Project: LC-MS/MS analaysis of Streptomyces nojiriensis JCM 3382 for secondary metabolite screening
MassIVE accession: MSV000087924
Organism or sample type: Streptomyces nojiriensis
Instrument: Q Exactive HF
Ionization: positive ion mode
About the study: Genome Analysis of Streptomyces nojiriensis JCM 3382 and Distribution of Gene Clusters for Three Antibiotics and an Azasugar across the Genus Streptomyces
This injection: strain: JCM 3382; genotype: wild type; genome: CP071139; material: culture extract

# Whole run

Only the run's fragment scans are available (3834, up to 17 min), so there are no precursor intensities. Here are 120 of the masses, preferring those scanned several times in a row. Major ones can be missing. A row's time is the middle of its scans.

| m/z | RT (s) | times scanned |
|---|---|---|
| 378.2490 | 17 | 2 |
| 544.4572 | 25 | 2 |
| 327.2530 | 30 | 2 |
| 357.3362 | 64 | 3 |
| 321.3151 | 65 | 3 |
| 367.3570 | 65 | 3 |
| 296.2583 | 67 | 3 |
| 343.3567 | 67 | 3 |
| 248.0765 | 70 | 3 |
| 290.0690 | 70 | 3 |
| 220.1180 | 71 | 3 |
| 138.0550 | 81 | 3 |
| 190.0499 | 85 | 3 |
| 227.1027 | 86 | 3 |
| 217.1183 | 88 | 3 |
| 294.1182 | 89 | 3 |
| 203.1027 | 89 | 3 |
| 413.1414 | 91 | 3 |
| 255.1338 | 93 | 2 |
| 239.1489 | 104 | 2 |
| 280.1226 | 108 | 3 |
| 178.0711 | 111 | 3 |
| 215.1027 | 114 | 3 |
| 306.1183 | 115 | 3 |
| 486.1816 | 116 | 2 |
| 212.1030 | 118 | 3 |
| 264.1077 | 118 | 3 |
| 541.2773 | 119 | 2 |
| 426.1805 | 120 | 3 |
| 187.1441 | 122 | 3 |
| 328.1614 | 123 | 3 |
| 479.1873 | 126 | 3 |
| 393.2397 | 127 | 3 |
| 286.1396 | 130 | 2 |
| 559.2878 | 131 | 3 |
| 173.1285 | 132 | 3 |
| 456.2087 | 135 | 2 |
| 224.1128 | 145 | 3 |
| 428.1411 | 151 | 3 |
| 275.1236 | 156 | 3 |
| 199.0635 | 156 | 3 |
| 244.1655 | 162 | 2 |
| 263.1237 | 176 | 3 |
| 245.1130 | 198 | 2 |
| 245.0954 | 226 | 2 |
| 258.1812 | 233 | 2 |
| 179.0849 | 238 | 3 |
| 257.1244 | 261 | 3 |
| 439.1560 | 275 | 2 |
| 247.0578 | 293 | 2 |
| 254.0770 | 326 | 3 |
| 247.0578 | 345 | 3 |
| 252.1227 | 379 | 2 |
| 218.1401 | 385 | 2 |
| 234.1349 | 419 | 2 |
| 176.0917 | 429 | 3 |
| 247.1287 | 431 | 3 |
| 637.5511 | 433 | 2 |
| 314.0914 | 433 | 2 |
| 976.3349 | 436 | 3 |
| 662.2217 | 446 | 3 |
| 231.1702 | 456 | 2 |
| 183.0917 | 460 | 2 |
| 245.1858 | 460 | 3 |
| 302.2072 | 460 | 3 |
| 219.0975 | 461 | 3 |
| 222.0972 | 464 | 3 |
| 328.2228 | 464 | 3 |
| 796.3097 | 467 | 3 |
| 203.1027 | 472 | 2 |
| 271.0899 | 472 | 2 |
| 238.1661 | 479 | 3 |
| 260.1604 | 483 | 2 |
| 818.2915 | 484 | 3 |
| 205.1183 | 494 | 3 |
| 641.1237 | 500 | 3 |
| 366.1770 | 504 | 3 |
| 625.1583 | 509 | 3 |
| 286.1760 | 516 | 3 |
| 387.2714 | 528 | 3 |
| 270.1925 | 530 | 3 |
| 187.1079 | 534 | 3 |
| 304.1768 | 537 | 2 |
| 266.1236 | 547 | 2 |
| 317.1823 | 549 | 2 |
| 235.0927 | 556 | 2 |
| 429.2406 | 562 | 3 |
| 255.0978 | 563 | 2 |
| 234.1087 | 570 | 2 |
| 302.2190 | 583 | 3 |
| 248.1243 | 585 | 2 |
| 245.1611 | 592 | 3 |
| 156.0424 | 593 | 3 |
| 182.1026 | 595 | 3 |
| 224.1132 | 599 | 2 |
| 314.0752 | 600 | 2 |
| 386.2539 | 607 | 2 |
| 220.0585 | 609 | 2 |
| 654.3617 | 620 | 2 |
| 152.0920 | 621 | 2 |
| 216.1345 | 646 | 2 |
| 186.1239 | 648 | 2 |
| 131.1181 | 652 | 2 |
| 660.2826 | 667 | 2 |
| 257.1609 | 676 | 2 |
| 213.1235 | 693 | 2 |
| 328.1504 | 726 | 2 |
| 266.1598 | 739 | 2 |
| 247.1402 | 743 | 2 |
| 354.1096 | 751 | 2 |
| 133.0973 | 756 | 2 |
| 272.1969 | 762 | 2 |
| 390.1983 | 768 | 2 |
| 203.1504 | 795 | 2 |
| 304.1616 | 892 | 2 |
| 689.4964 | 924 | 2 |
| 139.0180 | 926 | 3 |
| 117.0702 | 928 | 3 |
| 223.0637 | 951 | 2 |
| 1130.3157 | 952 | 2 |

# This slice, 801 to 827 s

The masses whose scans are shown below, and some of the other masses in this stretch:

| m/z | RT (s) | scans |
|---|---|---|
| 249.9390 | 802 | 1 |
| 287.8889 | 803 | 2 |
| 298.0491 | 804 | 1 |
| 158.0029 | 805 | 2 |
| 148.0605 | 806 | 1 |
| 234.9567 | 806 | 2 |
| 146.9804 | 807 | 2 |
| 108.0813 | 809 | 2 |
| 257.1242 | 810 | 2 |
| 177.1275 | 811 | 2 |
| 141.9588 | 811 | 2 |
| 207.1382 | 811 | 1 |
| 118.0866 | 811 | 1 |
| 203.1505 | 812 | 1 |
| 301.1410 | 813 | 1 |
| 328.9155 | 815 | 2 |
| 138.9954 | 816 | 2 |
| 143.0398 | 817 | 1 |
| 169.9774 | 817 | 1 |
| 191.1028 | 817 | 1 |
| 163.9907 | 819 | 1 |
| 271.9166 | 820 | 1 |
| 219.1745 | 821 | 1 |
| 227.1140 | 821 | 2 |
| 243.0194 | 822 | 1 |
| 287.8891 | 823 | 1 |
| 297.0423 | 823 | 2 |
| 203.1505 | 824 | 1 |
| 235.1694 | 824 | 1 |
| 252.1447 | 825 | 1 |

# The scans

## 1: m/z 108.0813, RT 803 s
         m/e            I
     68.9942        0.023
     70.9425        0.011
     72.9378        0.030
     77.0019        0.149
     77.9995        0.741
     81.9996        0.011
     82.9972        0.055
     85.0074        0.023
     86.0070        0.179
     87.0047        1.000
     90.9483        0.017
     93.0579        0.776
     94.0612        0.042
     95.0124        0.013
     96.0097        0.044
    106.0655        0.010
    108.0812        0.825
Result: Ion formula C7H10N+; adduct and structure open. Some main peaks are unassigned, so the spectrum may be mixed.

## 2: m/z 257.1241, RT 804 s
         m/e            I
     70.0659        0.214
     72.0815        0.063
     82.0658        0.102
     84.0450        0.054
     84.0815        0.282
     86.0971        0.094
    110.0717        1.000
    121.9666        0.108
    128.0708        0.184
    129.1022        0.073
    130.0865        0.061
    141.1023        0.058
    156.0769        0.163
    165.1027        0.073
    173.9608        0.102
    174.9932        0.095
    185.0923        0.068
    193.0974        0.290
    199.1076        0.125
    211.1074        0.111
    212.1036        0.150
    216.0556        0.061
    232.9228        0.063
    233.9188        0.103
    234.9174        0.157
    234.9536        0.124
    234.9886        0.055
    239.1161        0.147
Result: Ion C10H17N4O4+, likely [M+H]+ of C10H16N4O4; structure open.
Fragment ions:
  70.0659 C4H8N+
  72.0815 C4H10N+
  82.0658 C5H8N+
  84.0450 C4H6NO+
  84.0815 C5H10N+
  86.0971 C5H12N+
  110.0717 C5H8N3+
  128.0708 C6H10NO2+
  129.1022 C6H13N2O+
  130.0865 C6H12NO2+
  141.1023 C7H13N2O+
  156.0769 C6H10N3O2+
  165.1027 C9H13N2O+
  185.0923 C8H13N2O3+
  199.1076 C9H15N2O3+
  212.1036 C9H14N3O3+
Structure candidates for C10H16N4O4 [M+H]+, most likely first:
  Histidylthreonine, CC(O)C(NC(=O)C(N)Cc1c[nH]cn1)C(=O)O (0.13)
  other (0.87)

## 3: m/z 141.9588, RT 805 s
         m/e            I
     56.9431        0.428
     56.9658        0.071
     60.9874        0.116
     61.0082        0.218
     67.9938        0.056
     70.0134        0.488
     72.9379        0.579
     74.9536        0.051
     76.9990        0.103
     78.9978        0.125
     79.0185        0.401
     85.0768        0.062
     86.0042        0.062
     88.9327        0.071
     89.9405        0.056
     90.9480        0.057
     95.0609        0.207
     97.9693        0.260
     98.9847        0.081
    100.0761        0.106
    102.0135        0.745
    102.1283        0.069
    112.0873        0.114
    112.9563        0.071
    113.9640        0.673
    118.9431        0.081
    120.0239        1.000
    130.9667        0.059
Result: Reads as inorganic or metal-containing ion. This scan alone may not settle the call.

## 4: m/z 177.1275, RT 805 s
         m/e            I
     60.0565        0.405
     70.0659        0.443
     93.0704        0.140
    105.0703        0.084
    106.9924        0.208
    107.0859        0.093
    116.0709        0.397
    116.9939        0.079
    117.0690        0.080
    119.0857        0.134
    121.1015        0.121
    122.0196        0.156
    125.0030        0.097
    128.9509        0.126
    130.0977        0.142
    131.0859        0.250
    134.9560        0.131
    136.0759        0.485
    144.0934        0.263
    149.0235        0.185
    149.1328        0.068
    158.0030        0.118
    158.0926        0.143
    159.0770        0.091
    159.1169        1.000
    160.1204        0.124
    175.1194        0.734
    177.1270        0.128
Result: Losses from the precursor: H2O to 159.1169, C2H6O to 131.0859. Fragments with one fitting formula: 159.1169 C12H15+, 149.1328 C11H17+, 131.0859 C10H11+, 121.1015 C9H13+, 119.0857 C9H11+, 107.0859 C8H11+, 105.0703 C8H9+, 93.0704 C7H9+.

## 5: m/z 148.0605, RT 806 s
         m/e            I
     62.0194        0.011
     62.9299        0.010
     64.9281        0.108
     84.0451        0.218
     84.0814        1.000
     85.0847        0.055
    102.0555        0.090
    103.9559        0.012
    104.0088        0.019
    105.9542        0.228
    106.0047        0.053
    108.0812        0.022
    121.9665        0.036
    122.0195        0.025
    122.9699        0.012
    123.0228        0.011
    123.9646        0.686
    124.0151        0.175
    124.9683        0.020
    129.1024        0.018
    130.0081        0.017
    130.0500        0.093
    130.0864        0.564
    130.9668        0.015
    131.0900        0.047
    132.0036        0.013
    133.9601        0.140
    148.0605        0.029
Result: Ion formula C5H10NO4+; adduct and structure open. Some main peaks are unassigned, so the spectrum may be mixed.

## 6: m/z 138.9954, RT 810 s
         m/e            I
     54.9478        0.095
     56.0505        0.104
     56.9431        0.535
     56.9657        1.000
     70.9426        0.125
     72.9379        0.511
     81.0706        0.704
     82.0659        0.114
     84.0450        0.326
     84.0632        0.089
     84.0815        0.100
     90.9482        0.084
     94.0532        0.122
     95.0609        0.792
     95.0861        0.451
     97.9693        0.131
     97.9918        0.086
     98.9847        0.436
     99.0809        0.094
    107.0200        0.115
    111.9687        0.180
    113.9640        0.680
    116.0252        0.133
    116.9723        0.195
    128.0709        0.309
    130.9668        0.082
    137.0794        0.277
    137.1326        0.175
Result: Not annotated.

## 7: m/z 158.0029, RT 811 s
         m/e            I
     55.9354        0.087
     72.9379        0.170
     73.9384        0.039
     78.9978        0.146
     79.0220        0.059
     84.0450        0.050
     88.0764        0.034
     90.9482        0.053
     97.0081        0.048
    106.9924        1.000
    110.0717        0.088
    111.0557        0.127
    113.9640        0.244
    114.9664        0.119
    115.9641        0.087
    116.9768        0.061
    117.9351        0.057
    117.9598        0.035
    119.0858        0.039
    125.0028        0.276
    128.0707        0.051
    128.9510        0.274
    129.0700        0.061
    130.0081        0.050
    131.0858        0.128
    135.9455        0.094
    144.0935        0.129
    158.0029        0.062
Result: Unassigned.

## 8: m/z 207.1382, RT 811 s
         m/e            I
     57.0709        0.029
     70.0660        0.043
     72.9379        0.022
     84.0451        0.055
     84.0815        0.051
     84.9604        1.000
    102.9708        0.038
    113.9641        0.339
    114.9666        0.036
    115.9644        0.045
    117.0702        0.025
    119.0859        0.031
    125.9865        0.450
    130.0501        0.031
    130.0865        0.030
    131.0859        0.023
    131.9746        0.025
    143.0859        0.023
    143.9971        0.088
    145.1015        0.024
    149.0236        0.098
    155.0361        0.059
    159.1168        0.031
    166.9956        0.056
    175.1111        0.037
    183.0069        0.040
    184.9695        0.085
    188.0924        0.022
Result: Tentative composition C13H19O2+. The call may need more than this one scan. Some main peaks are unassigned, so the spectrum may be mixed.

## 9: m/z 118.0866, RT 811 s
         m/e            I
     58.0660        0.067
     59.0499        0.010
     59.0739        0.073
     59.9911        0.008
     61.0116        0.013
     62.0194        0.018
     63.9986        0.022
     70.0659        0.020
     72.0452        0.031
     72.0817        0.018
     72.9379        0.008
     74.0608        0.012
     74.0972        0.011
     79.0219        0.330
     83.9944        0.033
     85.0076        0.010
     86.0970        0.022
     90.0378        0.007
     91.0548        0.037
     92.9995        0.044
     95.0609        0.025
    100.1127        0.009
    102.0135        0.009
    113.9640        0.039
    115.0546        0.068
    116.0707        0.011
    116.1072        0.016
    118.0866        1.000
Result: Tentative composition C5H12NO2+.

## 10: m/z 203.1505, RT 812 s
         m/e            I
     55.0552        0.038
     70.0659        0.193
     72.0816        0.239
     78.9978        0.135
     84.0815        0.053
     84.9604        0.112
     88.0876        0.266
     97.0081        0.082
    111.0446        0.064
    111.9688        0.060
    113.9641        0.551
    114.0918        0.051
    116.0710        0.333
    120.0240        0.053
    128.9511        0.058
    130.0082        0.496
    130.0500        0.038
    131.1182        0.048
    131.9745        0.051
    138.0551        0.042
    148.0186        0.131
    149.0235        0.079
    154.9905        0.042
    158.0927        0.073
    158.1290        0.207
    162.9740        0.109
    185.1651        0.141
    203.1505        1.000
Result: Ion C8H19N4O2+, likely [M+H]+ of C8H18N4O2; structure open.

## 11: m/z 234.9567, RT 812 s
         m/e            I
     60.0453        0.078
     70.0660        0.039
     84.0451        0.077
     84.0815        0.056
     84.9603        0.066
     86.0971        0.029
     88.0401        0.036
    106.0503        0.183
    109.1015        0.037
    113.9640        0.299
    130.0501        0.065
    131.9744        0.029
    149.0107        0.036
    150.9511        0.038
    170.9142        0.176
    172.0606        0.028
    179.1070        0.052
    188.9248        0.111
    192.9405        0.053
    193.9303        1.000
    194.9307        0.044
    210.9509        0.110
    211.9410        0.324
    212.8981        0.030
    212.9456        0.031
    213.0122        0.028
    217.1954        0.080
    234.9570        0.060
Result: No confident match or formula.

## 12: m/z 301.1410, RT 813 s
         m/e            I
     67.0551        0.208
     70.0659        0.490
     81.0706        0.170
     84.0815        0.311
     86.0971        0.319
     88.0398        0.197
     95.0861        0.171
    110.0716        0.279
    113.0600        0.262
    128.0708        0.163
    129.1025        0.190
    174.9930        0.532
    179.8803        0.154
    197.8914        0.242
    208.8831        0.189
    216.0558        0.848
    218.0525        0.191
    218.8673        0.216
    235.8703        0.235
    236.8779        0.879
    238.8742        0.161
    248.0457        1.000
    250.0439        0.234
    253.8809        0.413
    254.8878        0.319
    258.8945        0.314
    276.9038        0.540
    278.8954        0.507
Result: Fragments with one fitting formula: 129.1025 C6H13N2O+, 128.0708 C6H10NO2+, 113.0600 C6H9O2+, 110.0716 C5H8N3+, 95.0861 C7H11+, 88.0398 C3H6NO2+, 86.0971 C5H12N+, 84.0815 C5H10N+.

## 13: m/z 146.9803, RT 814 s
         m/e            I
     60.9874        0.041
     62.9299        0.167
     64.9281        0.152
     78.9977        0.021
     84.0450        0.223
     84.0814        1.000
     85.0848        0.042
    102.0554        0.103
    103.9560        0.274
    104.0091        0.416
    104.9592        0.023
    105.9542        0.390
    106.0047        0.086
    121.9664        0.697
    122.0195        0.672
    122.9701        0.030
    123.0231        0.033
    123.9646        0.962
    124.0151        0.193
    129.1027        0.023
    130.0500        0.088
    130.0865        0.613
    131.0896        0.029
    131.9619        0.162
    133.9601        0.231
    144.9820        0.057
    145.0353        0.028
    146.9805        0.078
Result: Unknown.

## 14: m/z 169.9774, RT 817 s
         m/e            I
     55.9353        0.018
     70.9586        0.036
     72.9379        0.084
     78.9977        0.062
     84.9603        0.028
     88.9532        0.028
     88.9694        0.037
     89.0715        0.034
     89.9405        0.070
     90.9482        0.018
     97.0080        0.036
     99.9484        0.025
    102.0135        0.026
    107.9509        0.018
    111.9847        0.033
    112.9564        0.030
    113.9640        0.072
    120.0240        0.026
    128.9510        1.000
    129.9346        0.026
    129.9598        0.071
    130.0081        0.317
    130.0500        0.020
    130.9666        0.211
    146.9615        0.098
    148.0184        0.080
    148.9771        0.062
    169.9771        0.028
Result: Reads as inorganic or metal-containing ion.

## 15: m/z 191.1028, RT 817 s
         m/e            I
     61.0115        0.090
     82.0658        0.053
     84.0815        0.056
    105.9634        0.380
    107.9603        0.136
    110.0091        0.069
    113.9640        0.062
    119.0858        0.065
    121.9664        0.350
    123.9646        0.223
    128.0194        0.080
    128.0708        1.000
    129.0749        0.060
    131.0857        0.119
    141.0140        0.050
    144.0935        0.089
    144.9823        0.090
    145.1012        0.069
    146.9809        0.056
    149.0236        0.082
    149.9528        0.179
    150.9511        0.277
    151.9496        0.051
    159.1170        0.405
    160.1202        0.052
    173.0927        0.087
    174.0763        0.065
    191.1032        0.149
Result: Ion formula C7H15N2O4+; adduct and structure open. Possibly formed in the source. Some main peaks are unassigned, so the spectrum may be mixed.

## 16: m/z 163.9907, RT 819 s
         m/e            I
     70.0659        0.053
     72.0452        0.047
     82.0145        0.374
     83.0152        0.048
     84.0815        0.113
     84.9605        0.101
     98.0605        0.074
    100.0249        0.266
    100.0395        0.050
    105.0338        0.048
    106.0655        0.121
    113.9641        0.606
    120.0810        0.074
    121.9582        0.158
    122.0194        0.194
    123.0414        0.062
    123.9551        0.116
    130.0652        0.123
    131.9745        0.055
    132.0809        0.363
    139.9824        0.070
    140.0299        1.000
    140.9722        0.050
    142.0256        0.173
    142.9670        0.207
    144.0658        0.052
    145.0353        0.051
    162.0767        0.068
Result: Unassigned.

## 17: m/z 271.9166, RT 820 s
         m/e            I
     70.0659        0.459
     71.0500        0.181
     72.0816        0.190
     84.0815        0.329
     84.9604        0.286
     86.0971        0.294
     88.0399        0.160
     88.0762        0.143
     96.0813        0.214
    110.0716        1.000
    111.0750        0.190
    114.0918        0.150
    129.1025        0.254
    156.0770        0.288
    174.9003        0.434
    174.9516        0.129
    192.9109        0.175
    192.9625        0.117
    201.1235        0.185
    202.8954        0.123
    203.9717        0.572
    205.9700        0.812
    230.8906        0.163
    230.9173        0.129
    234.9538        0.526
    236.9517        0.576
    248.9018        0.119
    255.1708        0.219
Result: Unassigned.

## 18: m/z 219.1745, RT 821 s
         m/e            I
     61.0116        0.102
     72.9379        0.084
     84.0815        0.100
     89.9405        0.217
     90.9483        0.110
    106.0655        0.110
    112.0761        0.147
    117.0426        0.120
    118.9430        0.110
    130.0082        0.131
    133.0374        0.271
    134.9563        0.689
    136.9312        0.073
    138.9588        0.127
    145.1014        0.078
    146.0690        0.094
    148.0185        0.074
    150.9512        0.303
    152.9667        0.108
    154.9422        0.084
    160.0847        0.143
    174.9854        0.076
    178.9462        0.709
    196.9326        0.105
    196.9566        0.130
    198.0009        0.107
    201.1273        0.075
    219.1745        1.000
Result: Fragments with one fitting formula: 145.1014 C11H13+.

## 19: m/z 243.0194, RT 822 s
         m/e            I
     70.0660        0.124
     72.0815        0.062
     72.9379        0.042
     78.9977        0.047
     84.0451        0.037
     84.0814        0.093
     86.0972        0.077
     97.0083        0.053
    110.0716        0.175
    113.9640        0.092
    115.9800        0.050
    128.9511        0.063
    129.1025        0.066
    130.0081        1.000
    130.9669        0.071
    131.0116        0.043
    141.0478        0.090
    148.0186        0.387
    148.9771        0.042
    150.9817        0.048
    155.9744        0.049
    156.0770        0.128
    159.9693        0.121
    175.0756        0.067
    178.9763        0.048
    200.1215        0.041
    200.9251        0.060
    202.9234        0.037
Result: No annotation.

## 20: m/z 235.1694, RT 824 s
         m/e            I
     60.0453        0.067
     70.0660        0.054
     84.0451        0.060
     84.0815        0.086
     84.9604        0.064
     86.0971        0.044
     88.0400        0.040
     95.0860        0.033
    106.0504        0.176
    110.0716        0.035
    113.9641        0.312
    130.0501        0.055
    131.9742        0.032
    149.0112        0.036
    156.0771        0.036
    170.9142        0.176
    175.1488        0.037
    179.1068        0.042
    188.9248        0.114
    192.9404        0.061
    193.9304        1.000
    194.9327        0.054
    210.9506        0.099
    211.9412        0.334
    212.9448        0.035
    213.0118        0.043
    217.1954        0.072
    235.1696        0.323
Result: Tentative composition C15H23O2+. The call may need more than this one scan. Some main peaks are unassigned, so the spectrum may be mixed.

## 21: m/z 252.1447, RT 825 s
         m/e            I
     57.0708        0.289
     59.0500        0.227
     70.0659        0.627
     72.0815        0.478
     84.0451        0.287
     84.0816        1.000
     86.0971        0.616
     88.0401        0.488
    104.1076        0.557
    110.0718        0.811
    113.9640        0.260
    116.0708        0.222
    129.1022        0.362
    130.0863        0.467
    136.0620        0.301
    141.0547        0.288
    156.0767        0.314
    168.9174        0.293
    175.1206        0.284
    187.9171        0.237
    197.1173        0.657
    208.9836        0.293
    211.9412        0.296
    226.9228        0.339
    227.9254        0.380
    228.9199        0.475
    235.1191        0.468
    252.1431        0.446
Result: Losses from the precursor: NH3 to 235.1191, C6H12O6 to 72.0815. Fragments with one fitting formula: 136.0620 C5H6N5+, 130.0863 C6H12NO2+, 129.1022 C6H13N2O+, 116.0708 C5H10NO2+, 110.0718 C5H8N3+, 104.1076 C5H14NO+, 86.0971 C5H12N+.

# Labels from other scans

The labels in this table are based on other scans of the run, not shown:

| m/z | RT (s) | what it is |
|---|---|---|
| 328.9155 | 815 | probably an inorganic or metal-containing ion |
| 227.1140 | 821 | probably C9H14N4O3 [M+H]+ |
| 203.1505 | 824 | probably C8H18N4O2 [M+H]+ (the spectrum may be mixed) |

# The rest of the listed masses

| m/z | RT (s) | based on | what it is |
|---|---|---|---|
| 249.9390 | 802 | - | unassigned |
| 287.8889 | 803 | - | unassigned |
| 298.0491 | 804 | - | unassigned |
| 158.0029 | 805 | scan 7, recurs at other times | unassigned (perhaps background, or a peak's tail) |
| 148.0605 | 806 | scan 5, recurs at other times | probably C5H10NO4+ (the spectrum may be mixed) (perhaps background, or a peak's tail) |
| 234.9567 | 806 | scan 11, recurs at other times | unassigned (perhaps background, or a peak's tail) |
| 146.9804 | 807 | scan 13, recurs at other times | unassigned (perhaps background, or a peak's tail) |
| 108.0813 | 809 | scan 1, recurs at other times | probably C7H10N+ (the spectrum may be mixed) (perhaps background, or a peak's tail) |
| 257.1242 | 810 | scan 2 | probably C10H16N4O4 [M+H]+ |
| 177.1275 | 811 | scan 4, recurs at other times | unassigned (perhaps background, or a peak's tail) |
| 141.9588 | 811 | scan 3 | probably an inorganic or metal-containing ion |
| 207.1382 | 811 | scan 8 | tentatively C13H19O2+ (the spectrum may be mixed) |
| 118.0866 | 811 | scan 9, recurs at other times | tentatively C5H12NO2+ (perhaps background, or a peak's tail) |
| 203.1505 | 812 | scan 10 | probably C8H18N4O2 [M+H]+ |
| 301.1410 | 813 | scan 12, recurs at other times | unassigned (perhaps background, or a peak's tail) |
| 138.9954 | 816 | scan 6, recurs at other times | unassigned (perhaps background, or a peak's tail) |
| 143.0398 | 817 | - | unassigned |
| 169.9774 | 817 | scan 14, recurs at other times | probably an inorganic or metal-containing ion (perhaps background, or a peak's tail) |
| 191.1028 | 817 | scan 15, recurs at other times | probably C7H15N2O4+ (the spectrum may be mixed) (perhaps background, or a peak's tail) |
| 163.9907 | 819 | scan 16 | unassigned |
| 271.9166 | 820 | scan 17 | unassigned |
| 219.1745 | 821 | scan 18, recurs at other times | unassigned (perhaps background, or a peak's tail) |
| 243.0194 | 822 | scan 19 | unassigned |
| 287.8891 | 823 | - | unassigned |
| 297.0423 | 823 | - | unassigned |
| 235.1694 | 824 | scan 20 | tentatively C15H23O2+ (the spectrum may be mixed) |
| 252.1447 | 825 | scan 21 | unassigned |